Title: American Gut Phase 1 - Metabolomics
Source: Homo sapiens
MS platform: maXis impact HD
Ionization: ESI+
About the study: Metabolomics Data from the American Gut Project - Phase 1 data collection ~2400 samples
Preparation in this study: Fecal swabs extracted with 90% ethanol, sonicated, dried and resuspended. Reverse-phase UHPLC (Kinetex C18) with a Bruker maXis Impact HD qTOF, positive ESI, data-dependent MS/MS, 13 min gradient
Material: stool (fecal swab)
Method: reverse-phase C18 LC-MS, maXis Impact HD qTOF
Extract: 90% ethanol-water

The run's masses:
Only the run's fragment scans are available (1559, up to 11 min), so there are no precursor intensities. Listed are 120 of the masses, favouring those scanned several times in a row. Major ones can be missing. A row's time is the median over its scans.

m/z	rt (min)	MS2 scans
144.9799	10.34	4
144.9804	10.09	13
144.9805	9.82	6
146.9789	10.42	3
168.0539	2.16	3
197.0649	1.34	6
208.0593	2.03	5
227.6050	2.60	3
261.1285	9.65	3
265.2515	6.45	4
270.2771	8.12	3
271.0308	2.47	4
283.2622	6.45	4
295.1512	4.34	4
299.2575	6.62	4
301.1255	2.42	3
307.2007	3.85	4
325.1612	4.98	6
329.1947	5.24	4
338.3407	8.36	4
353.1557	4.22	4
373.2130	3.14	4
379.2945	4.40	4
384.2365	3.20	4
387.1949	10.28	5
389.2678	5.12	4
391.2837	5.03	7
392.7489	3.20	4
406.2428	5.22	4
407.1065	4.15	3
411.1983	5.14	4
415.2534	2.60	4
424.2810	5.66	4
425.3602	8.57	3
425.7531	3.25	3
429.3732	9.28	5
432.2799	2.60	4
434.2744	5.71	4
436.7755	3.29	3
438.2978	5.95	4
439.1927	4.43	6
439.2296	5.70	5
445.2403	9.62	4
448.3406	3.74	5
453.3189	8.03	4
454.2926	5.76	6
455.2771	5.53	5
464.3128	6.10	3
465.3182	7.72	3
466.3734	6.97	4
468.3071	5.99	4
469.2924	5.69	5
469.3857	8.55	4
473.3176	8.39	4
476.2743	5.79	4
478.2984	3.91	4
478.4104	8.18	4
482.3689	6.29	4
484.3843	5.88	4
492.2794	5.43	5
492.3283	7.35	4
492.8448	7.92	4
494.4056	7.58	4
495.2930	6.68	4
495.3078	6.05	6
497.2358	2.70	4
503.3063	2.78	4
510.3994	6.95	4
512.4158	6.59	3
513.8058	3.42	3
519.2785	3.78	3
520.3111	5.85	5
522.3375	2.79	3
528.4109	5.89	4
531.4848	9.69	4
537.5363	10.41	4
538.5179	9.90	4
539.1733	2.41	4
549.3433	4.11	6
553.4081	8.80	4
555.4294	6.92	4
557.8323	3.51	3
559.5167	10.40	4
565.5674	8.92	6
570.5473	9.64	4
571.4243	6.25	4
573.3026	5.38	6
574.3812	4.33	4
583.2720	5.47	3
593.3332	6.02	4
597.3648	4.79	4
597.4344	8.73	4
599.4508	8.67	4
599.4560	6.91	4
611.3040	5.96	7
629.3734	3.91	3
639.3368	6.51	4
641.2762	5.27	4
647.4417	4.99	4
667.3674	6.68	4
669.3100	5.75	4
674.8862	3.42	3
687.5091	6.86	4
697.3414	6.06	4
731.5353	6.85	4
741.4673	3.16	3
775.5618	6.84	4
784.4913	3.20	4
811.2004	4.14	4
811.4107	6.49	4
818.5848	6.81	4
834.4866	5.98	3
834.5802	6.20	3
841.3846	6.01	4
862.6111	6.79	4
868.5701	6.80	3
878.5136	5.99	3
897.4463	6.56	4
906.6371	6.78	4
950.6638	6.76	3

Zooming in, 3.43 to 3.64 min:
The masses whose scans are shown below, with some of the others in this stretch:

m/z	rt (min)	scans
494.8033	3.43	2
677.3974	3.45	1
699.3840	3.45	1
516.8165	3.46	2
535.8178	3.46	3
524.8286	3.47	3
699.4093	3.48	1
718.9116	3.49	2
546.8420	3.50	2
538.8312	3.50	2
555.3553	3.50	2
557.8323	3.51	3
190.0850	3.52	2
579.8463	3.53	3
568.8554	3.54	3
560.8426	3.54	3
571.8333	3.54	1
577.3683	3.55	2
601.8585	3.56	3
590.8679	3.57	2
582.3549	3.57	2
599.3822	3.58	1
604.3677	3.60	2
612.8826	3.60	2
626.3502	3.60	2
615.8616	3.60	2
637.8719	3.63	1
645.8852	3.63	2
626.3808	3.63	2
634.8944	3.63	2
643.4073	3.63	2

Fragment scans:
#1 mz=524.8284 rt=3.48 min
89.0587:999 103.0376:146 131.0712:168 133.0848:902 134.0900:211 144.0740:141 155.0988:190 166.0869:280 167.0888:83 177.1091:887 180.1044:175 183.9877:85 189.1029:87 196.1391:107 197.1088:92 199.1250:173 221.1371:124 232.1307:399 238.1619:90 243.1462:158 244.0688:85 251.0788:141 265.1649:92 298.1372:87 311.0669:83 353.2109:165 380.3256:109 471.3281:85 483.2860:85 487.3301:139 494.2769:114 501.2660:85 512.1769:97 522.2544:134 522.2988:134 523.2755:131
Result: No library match. Formula: undetermined. Small ions: 166.0869 C9H12NO2+, 89.0587 C4H9O2+.

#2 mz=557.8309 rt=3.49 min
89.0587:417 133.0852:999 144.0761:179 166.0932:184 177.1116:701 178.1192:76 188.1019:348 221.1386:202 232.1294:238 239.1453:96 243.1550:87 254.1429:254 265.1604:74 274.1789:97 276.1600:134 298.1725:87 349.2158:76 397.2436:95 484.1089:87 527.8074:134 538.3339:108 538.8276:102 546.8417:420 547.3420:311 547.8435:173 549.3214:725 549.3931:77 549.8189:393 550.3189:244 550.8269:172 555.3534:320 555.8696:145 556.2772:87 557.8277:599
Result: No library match. Formula: undetermined. Small ions: 144.0761 C5H10N3O2+, 89.0587 C4H9O2+.

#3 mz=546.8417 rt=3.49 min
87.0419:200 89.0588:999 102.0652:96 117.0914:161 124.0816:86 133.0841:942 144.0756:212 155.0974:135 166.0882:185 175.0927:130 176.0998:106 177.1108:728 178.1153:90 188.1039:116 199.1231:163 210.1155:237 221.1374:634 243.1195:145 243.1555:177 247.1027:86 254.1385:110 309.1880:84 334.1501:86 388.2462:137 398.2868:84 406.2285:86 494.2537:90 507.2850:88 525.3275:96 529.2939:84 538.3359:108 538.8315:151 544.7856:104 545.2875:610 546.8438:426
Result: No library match. Formula: undetermined. Small ions: 144.0756 C5H10N3O2+, 117.0914 C6H13O2+, 102.0652 C3H8N3O+, 89.0588 C4H9O2+.

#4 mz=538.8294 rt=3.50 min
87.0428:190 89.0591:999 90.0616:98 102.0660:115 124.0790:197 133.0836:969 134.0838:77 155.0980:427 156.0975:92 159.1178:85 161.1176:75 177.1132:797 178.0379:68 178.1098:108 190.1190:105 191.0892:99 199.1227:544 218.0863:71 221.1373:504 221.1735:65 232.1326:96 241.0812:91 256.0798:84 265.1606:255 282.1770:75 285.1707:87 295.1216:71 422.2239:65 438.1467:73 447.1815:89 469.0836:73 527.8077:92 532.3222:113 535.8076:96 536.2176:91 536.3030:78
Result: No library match. Formula: undetermined. Small ions: 161.1176 C8H17O3+, 89.0591 C4H9O2+.

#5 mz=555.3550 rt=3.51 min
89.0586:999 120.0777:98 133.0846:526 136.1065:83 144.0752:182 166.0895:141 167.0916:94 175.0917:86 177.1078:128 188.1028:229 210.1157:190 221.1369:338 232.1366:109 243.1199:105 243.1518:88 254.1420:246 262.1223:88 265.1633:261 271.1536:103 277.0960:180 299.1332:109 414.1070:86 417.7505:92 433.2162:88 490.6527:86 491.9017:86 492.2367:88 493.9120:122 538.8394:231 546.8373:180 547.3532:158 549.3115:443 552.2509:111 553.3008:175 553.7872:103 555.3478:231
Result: Ion formula probably C30H51O9+. A better scan would help confirm this.

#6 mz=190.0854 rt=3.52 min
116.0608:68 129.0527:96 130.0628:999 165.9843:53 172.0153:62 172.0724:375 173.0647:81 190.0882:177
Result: Composition C11H12NO2+; not identified further. A better scan would help confirm this. Some main peaks are unassigned, so the spectrum may be mixed.

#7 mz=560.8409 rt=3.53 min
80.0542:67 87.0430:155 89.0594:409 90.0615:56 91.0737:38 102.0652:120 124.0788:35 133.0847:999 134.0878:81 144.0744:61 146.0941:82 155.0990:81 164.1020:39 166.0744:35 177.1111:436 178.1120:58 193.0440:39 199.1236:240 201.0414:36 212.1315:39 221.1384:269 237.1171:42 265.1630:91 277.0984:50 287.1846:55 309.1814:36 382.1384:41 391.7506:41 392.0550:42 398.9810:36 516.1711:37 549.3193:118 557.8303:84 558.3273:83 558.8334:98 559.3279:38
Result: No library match. Formula: undetermined. Small ions: 102.0652 C3H8N3O+, 89.0594 C4H9O2+, 87.0430 C4H7O2+.

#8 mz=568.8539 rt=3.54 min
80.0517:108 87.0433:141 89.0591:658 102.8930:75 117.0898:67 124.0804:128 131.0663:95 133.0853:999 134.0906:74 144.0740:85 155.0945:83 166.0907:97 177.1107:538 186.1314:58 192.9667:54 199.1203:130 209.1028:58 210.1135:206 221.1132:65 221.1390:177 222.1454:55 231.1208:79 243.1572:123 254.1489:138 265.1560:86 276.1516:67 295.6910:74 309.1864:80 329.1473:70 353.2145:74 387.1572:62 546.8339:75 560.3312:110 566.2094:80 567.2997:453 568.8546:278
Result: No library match. Formula: undetermined. Small ions: 89.0591 C4H9O2+, 87.0433 C4H7O2+.

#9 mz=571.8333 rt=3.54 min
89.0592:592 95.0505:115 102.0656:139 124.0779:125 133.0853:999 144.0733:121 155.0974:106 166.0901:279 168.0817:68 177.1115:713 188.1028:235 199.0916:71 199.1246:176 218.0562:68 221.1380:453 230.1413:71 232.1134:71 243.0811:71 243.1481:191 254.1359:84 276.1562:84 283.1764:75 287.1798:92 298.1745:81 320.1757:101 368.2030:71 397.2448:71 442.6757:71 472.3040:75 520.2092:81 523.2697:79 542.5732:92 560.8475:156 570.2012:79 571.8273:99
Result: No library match. Formula: undetermined. Small ions: 102.0656 C3H8N3O+, 89.0592 C4H9O2+.

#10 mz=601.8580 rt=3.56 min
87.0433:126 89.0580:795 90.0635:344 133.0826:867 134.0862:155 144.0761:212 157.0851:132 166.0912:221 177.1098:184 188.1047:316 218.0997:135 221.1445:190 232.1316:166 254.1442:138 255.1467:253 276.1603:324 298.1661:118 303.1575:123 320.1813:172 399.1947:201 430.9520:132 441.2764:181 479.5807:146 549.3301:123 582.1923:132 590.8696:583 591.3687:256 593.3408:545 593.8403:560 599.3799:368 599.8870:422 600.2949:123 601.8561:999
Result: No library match. Formula: undetermined. Small ions: 144.0761 C5H10N3O2+, 87.0433 C4H7O2+.

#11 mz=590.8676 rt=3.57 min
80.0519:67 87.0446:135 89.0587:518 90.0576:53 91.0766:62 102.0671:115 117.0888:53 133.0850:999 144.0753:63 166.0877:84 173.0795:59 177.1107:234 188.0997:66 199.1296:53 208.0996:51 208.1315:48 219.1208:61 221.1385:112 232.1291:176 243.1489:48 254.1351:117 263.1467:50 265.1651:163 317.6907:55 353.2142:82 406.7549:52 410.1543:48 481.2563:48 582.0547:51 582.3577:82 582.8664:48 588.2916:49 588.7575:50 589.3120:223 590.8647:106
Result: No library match. Formula: undetermined. Small ions: 89.0587 C4H9O2+, 87.0446 C4H7O2+.

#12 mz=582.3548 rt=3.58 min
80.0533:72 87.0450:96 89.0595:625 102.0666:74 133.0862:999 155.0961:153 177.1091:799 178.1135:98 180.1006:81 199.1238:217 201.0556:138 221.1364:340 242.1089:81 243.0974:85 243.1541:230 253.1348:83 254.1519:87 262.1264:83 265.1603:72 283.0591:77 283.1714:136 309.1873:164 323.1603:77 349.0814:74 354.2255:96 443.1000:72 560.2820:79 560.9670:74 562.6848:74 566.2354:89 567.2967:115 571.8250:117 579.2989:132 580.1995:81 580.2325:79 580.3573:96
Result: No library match. Formula: undetermined. Small ions: 133.0862 C6H13O3+, 89.0595 C4H9O2+.

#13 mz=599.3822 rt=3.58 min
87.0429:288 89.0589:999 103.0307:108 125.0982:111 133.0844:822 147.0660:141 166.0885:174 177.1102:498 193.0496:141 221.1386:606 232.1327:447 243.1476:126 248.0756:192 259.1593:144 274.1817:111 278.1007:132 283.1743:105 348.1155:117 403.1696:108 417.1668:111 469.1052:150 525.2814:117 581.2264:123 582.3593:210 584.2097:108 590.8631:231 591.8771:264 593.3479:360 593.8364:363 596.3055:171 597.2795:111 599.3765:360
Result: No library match. Formula: undetermined. Small ions: 89.0589 C4H9O2+, 87.0429 C4H7O2+.

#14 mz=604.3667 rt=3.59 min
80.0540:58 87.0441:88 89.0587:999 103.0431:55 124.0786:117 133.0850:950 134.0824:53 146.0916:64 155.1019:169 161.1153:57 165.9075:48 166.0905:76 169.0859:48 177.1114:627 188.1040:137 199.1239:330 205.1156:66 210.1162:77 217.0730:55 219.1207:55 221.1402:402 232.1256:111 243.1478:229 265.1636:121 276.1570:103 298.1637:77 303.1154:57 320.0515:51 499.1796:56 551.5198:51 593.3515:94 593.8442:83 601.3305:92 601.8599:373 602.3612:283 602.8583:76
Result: Ion formula probably C30H54NO11+. A better scan would help confirm this. Confidence 0.85.
Assigned peaks:
- 87.0441 C4H7O2+
- 89.0587 C4H9O2+
- 133.0850 C6H13O3+
- 169.0859 C9H13O3+
- 177.1114 C8H17O4+
- 221.1402 C13H19NO2+•
- 232.1256 C18H16+•
- 265.1636 C12H25O6+
- 298.1637 C15H24NO5+
- 303.1154 C24H15+

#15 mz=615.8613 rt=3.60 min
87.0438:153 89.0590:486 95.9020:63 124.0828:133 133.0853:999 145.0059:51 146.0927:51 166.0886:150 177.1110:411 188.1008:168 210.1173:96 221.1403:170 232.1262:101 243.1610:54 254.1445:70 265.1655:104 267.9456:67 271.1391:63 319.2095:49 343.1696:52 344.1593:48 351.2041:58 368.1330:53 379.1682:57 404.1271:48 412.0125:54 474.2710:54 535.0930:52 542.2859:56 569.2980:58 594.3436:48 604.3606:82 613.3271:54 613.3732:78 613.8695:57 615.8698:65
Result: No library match. Formula: undetermined. Small ions: 89.0590 C4H9O2+, 87.0438 C4H7O2+.

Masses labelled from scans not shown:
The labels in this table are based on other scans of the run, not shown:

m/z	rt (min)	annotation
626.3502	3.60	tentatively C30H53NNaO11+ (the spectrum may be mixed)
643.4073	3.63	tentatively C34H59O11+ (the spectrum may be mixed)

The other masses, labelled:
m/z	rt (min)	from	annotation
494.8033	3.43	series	likely a PEG-type polymer or detergent, in a series with steps of C2H4O
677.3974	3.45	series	likely a PEG-type polymer or detergent, in a series with steps of C2H4O
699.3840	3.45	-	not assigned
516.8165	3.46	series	likely a PEG-type polymer or detergent, in a series with steps of C2H4O
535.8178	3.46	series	likely a PEG-type polymer or detergent, in a series with steps of C2H4O
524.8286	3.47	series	likely a PEG-type polymer or detergent, in a series with steps of C2H4O
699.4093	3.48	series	likely a PEG-type polymer or detergent, in a series with steps of C2H4O
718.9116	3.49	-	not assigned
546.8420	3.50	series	likely a PEG-type polymer or detergent, in a series with steps of C2H4O
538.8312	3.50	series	likely a PEG-type polymer or detergent, in a series with steps of C2H4O
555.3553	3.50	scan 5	tentatively C30H51O9+
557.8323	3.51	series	likely a PEG-type polymer or detergent, in a series with steps of C2H4O
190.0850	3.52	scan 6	probably C11H12NO2+ (the spectrum may be mixed)
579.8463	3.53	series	likely a PEG-type polymer or detergent, in a series with steps of C2H4O
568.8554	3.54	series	likely a PEG-type polymer or detergent, in a series with steps of C2H4O
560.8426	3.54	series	likely a PEG-type polymer or detergent, in a series with steps of C2H4O
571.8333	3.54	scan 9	not assigned
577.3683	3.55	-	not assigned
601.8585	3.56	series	likely a PEG-type polymer or detergent, in a series with steps of C2H4O
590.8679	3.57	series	likely a PEG-type polymer or detergent, in a series with steps of C2H4O
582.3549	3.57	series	likely a PEG-type polymer or detergent, in a series with steps of C2H4O
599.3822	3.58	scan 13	not assigned
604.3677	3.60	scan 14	tentatively C30H54NO11+, in a PEG-type series, so probably a contaminant
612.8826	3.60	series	likely a PEG-type polymer or detergent, in a series with steps of C2H4O
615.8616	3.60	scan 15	not assigned
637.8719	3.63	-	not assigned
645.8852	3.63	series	likely a PEG-type polymer or detergent, in a series with steps of C2H4O
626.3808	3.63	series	likely a PEG-type polymer or detergent, in a series with steps of C2H4O
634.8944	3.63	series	likely a PEG-type polymer or detergent, in a series with steps of C2H4O